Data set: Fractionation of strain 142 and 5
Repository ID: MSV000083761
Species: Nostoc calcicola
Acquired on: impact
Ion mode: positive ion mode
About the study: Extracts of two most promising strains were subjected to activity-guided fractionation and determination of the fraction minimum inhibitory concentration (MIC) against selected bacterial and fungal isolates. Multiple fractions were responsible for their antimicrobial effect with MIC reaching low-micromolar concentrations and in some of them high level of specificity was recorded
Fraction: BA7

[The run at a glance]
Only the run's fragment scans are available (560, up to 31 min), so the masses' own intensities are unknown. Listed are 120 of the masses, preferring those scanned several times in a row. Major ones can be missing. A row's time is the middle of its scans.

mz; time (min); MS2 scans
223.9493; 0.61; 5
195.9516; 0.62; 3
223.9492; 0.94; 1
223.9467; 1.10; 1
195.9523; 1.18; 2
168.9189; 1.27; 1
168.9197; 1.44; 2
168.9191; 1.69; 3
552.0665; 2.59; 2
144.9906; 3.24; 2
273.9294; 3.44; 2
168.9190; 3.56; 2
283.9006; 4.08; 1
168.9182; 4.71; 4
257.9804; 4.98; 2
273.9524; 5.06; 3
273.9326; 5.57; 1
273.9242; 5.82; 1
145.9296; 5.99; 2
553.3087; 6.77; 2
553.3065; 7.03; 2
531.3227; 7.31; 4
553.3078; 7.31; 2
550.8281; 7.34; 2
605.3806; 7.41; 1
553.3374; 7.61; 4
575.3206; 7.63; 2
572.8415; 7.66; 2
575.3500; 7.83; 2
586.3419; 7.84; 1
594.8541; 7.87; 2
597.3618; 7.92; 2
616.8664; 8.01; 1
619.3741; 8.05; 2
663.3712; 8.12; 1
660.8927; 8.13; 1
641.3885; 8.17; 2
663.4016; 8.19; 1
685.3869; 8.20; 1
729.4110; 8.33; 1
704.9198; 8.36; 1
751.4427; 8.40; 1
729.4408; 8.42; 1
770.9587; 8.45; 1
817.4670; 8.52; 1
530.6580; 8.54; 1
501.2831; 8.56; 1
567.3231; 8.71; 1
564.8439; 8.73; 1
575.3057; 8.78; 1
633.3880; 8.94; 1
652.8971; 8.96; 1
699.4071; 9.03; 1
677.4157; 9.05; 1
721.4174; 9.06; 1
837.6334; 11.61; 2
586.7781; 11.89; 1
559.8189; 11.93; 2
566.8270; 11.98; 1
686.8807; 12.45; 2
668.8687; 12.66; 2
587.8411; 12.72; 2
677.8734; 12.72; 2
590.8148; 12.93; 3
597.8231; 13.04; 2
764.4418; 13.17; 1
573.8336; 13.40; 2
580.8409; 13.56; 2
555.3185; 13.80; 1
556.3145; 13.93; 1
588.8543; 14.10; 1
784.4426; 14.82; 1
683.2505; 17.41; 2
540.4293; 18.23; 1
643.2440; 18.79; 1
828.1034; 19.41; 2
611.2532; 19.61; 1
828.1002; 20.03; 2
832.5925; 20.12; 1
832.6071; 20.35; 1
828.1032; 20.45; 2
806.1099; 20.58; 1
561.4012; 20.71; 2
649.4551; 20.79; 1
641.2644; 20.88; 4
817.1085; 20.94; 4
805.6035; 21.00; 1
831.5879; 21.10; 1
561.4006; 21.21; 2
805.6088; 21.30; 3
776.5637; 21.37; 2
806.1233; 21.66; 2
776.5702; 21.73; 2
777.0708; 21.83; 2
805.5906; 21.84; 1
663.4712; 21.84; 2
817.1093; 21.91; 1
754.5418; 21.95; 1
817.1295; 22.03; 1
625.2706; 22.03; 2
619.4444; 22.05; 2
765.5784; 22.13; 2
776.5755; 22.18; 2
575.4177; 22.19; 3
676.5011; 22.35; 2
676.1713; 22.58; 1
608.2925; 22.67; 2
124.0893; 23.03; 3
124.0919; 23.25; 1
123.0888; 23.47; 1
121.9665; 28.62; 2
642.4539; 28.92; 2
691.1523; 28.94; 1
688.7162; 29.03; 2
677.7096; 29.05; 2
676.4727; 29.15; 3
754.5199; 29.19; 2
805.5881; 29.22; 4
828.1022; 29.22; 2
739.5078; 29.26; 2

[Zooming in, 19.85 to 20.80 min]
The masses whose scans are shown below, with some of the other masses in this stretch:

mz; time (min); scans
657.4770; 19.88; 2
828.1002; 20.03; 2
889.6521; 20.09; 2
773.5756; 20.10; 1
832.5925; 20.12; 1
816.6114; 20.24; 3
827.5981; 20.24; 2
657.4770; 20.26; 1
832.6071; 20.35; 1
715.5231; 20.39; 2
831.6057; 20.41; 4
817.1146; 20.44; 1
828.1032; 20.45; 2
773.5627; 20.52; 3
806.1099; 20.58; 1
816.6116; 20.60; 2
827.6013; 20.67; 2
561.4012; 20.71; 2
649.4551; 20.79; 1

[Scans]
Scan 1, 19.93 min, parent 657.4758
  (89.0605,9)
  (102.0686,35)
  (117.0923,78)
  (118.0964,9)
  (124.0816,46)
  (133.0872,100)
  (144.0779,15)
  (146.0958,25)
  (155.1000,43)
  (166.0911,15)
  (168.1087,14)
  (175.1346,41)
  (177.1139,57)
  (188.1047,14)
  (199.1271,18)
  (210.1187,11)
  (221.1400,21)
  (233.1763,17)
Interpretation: Ion formula probably C33H69O12+. The call may need more than this one scan.
Structure candidates for C33H68O12 [M+H]+, most likely first: 37% PPG (11), CC(O)COC(C)COC(C)COC(C)COC(C)COC(C)COC(C)COC(C)COC(C)COC(C)COC(C)CO; 63% not listed

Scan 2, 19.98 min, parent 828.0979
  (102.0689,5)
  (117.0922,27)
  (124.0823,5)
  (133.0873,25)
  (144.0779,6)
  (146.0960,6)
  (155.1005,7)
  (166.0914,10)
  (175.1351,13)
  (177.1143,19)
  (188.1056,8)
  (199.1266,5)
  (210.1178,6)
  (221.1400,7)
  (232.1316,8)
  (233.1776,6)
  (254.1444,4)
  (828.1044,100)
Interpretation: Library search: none. Formula: undetermined.

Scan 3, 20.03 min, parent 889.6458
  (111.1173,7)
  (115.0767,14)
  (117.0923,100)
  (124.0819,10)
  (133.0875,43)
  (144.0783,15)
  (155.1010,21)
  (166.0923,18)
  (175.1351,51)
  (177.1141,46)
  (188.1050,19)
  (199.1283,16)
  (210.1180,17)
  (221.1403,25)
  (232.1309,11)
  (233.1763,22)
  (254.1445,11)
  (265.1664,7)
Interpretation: C45H93O16+; most likely C45H92O16 as [M+H]+. No structure assigned. This scan alone may not settle the call.
Structure candidates for C45H92O16 [M+H]+, most likely first: 29% CC(O)COC(C)COC(C)COC(C)COC(C)COC(C)COC(C)COC(C)COC(C)COC(C)COC(C)COC(C)COC(C)COC(C)COC(C)CO; 71% not listed

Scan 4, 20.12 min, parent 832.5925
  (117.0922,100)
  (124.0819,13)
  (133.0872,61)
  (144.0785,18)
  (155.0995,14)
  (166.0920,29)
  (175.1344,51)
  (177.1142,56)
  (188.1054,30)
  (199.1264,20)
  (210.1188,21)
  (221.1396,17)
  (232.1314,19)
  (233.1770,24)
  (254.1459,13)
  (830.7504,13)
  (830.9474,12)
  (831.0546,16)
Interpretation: Probably PC 38:4, C46H84NO8P, as [M+Na]+. Another ion of the same compound would help confirm this.

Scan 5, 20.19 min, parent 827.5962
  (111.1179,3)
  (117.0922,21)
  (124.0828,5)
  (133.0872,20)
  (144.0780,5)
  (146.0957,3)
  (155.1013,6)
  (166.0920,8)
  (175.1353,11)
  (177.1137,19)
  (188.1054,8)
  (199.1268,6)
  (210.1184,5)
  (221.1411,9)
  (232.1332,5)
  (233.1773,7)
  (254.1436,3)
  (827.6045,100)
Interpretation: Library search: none. Formula: undetermined. By mass alone: 111.1179 C8H15+.

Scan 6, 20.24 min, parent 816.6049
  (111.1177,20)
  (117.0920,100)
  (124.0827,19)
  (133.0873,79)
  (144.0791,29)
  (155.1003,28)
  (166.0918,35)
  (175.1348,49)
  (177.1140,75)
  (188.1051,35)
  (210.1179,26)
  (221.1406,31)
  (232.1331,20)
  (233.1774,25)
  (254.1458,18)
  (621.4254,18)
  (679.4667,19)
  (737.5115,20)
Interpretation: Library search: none. Formula: undetermined. By mass alone: 111.1177 C8H15+.

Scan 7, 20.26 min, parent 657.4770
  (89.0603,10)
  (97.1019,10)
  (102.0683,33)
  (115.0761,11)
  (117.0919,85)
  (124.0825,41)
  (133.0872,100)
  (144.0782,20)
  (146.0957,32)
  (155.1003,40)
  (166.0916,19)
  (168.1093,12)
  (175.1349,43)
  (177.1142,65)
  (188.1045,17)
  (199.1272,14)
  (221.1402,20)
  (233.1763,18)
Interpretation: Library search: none. Formula: undetermined. By mass alone: 97.1019 C7H13+, 89.0603 C4H9O2+.

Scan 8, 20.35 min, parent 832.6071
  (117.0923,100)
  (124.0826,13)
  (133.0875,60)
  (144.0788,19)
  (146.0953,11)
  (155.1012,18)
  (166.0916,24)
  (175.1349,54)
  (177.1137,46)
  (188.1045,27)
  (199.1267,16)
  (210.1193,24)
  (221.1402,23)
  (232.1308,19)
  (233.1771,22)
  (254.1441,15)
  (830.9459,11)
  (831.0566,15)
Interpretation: Ion formula probably C42H87O15+. The selected precursor is its M+1 isotope peak.

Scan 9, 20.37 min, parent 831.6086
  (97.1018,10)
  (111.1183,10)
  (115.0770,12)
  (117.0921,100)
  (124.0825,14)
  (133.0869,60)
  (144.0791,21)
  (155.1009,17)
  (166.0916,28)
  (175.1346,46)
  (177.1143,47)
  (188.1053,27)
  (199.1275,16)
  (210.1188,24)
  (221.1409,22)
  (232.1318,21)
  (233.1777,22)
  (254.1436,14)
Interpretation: C42H87O15+; most likely C42H86O15 as [M+H]+. No structure assigned. Class: Organooxygen compounds.
Structure candidates for C42H86O15 [M+H]+, most likely first: 13% CC(O)COC(C)COC(C)COC(C)COC(C)COC(C)COC(C)COC(C)COC(C)COC(C)COC(C)COC(C)COC(C)COC(C)CO; 87% not listed

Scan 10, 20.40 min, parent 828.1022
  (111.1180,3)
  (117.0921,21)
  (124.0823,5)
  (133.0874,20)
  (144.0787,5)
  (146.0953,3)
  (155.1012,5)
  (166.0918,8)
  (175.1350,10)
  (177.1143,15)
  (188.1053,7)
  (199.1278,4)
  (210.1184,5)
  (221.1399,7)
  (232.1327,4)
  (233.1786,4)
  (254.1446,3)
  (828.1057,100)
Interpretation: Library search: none. Formula: undetermined. By mass alone: 111.1180 C8H15+.

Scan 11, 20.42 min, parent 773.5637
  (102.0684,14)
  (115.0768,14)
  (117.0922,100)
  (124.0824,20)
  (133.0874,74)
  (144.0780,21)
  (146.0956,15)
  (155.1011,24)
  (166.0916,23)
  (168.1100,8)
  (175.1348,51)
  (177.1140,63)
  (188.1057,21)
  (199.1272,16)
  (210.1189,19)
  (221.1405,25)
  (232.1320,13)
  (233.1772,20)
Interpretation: C39H81O14+; most likely C39H80O14 as [M+H]+. No structure assigned. Class: Organooxygen compounds.

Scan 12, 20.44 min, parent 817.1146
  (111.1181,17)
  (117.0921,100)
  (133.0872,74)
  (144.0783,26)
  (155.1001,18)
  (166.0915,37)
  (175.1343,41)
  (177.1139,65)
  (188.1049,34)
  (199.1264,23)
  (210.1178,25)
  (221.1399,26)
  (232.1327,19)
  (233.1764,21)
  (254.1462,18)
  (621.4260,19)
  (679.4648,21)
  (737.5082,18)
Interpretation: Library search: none. Formula: undetermined. By mass alone: 111.1181 C8H15+.

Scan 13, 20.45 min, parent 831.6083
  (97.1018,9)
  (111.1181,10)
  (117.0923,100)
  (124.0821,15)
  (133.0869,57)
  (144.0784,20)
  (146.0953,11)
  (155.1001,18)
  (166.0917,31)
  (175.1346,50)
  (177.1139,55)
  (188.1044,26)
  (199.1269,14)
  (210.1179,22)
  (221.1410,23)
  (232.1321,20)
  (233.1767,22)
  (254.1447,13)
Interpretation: C42H87O15+; most likely C42H86O15 as [M+H]+. No structure assigned. This scan alone may not settle the call.
Structure candidates for C42H86O15 [M+H]+, most likely first: 13% CC(O)COC(C)COC(C)COC(C)COC(C)COC(C)COC(C)COC(C)COC(C)COC(C)COC(C)COC(C)COC(C)COC(C)CO; 87% not listed

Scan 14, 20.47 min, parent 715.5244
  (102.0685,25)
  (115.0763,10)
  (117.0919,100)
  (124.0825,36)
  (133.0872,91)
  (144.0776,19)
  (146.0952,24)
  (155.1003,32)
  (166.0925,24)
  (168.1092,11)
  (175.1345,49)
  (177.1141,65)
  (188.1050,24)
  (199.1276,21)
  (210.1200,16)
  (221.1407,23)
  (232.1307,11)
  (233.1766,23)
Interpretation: Ion formula probably C36H75O13+.

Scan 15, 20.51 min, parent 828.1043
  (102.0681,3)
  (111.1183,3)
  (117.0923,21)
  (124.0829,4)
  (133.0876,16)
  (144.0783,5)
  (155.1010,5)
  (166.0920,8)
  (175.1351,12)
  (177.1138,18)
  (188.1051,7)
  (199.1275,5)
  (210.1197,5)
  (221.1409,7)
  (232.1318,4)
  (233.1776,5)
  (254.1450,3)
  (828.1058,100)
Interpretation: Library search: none. Formula: undetermined. By mass alone: 111.1183 C8H15+.

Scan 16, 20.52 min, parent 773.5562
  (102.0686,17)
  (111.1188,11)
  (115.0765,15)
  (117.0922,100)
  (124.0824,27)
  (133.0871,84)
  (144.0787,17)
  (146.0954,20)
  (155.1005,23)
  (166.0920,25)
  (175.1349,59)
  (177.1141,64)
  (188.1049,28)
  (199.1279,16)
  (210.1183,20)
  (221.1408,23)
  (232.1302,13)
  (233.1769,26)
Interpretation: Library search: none. Formula: undetermined. By mass alone: 111.1188 C8H15+.

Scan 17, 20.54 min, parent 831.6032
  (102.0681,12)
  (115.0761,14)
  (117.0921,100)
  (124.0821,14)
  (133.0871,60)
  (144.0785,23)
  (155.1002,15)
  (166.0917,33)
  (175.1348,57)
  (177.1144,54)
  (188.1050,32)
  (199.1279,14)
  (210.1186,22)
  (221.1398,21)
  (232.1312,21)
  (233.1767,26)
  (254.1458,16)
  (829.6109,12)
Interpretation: Ion formula probably C42H87O15+. This scan alone may not settle the call.
Structure candidates for C42H86O15 [M+H]+, most likely first: 11% CC(O)COC(C)COC(C)COC(C)COC(C)COC(C)COC(C)COC(C)COC(C)COC(C)COC(C)COC(C)COC(C)COC(C)CO; 89% not listed

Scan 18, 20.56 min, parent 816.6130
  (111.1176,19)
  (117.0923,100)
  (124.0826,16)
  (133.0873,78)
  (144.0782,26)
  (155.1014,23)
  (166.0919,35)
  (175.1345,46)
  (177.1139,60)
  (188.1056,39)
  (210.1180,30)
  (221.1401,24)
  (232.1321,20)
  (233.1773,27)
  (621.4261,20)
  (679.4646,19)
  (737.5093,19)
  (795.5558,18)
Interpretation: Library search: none. Formula: undetermined. By mass alone: 111.1176 C8H15+.

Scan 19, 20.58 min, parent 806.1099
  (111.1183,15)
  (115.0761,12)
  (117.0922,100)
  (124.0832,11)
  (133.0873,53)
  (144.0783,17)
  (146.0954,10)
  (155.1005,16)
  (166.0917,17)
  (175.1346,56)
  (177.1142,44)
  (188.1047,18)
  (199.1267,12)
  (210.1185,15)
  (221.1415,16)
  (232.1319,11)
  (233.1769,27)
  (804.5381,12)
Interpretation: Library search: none. Formula: undetermined. By mass alone: 111.1183 C8H15+.

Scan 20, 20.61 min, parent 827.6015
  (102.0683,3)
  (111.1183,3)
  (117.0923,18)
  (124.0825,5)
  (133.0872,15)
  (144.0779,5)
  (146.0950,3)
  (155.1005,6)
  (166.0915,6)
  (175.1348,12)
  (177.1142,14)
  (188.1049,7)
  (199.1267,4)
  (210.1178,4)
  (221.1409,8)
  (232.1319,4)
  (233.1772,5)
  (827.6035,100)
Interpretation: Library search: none. Formula: undetermined. By mass alone: 111.1183 C8H15+.

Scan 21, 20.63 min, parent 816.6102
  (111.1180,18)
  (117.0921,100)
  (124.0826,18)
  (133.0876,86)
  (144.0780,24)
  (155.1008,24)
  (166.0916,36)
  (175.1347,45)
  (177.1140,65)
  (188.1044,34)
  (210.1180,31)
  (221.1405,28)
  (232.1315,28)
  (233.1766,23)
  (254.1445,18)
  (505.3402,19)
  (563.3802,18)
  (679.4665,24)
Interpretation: Ion formula probably C41H86NO14+. The call may need more than this one scan.

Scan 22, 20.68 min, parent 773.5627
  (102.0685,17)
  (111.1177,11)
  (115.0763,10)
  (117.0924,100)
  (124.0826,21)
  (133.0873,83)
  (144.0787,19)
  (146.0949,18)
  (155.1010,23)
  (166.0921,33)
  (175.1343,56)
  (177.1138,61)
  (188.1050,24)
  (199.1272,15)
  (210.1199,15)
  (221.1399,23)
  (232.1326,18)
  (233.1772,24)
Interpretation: C39H81O14+; most likely C39H80O14 as [M+H]+. No structure assigned. Class: Organooxygen compounds.

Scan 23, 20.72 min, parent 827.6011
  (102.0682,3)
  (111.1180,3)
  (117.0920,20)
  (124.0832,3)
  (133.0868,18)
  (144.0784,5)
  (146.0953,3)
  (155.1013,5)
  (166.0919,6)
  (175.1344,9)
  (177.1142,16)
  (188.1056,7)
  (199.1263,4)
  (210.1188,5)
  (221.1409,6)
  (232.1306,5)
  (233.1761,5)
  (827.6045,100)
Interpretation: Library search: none. Formula: undetermined. By mass alone: 111.1180 C8H15+.

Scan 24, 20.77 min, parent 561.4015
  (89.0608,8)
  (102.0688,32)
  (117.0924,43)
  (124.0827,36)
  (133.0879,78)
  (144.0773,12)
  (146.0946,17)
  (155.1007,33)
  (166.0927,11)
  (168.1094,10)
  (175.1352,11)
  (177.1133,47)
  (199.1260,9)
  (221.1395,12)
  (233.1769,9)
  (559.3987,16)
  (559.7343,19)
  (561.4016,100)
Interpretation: [M+Na]+ of C28H58O9; a weak lead is Octaethylene glycol monododecyl ether, CCCCCCCCCCCCOCCOCCOCCOCCOCCOCCOCCOCCO or something close to it.

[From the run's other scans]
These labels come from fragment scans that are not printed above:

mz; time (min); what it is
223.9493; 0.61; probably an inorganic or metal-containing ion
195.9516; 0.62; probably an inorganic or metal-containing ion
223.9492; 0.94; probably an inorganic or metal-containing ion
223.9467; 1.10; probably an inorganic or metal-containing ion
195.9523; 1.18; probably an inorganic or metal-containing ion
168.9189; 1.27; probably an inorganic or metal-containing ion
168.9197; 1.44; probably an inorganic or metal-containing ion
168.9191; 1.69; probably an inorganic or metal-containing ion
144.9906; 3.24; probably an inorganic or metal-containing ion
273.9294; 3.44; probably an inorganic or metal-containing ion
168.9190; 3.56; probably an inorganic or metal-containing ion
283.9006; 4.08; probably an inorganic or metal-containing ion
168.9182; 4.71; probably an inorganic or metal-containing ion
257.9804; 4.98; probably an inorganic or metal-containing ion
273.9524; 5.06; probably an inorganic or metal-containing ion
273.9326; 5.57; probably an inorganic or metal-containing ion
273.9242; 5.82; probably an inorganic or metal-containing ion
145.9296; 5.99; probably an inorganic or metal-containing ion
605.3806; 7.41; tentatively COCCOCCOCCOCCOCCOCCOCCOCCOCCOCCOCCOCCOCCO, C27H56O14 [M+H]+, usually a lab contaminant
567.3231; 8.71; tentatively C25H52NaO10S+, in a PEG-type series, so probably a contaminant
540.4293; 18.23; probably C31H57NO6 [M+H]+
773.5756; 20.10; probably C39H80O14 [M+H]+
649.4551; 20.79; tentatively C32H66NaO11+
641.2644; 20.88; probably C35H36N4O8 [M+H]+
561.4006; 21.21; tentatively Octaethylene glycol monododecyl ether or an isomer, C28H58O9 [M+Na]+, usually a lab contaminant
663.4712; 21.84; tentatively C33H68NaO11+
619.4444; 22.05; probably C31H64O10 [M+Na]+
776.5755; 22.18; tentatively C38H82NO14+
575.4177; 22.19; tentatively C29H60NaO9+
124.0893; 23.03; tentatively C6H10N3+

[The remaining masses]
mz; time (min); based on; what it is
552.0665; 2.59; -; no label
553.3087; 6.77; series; likely a PEG-type polymer or detergent, in a series 44.026 Da apart in neutral mass
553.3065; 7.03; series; likely a PEG-type polymer or detergent, in a series 44.026 Da apart in neutral mass
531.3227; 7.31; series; likely a PEG-type polymer or detergent, in a series 44.026 Da apart in neutral mass
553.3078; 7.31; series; likely a PEG-type polymer or detergent, in a series 44.026 Da apart in neutral mass
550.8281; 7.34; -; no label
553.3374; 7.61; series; likely a PEG-type polymer or detergent, in a series 44.026 Da apart in neutral mass
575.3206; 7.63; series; likely a PEG-type polymer or detergent, in a series 44.026 Da apart in neutral mass
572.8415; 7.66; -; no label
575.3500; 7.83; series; likely a PEG-type polymer or detergent, in a series 44.026 Da apart in neutral mass
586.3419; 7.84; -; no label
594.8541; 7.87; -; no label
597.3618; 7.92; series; likely a PEG-type polymer or detergent, in a series 44.026 Da apart in neutral mass
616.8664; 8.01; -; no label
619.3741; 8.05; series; likely a PEG-type polymer or detergent, in a series 44.026 Da apart in neutral mass
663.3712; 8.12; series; likely a PEG-type polymer or detergent, in a series 44.026 Da apart in neutral mass
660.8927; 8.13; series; likely a PEG-type polymer or detergent, in a series 44.026 Da apart in neutral mass
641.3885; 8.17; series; likely a PEG-type polymer or detergent, in a series 44.026 Da apart in neutral mass
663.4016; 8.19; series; likely a PEG-type polymer or detergent, in a series 44.026 Da apart in neutral mass
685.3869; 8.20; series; likely a PEG-type polymer or detergent, in a series 44.026 Da apart in neutral mass
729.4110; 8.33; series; likely a PEG-type polymer or detergent, in a series 44.026 Da apart in neutral mass
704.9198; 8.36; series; likely a PEG-type polymer or detergent, in a series 44.026 Da apart in neutral mass
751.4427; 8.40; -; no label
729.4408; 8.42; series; likely a PEG-type polymer or detergent, in a series 44.026 Da apart in neutral mass
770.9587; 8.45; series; likely a PEG-type polymer or detergent, in a series 44.026 Da apart in neutral mass
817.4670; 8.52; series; likely a PEG-type polymer or detergent, in a series 44.026 Da apart in neutral mass
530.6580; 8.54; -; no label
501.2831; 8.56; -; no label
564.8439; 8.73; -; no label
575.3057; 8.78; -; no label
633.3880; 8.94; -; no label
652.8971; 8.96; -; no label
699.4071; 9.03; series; likely a PEG-type polymer or detergent, in a series 44.026 Da apart in neutral mass
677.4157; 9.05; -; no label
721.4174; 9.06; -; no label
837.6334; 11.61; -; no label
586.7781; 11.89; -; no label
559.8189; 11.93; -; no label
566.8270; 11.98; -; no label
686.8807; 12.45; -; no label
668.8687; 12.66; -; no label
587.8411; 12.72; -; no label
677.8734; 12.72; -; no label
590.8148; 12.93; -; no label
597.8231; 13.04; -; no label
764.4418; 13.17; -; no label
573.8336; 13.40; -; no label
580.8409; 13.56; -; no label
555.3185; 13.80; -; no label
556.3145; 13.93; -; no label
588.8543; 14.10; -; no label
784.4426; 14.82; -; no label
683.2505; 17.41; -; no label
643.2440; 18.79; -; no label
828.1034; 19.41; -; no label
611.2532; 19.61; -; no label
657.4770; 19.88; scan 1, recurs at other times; tentatively C33H69O12+ (perhaps background, or a peak's tail)
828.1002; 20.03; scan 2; no label
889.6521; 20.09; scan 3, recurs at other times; probably C45H92O16 [M+H]+ (perhaps background, or a peak's tail)
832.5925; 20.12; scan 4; likely PC 38:4, C46H84NO8P [M+Na]+
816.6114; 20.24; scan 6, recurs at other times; no label (perhaps background, or a peak's tail)
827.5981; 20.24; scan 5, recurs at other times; no label (perhaps background, or a peak's tail)
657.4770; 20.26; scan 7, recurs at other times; no label (perhaps background, or a peak's tail)
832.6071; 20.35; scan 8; perhaps an isotope peak of C42H87O15+
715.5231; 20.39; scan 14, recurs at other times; tentatively C36H75O13+ (perhaps background, or a peak's tail)
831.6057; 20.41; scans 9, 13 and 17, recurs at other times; probably C42H86O15 [M+H]+ (perhaps background, or a peak's tail)
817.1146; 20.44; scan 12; no label
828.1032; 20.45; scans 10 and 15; no label
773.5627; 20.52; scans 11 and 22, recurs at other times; probably C39H80O14 [M+H]+ (perhaps background, or a peak's tail)
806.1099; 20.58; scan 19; no label
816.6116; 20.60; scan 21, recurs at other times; tentatively C41H86NO14+ (perhaps background, or a peak's tail)
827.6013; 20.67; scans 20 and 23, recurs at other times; no label (perhaps background, or a peak's tail)
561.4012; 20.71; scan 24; tentatively Octaethylene glycol monododecyl ether or an isomer, C28H58O9 [M+Na]+, usually a lab contaminant
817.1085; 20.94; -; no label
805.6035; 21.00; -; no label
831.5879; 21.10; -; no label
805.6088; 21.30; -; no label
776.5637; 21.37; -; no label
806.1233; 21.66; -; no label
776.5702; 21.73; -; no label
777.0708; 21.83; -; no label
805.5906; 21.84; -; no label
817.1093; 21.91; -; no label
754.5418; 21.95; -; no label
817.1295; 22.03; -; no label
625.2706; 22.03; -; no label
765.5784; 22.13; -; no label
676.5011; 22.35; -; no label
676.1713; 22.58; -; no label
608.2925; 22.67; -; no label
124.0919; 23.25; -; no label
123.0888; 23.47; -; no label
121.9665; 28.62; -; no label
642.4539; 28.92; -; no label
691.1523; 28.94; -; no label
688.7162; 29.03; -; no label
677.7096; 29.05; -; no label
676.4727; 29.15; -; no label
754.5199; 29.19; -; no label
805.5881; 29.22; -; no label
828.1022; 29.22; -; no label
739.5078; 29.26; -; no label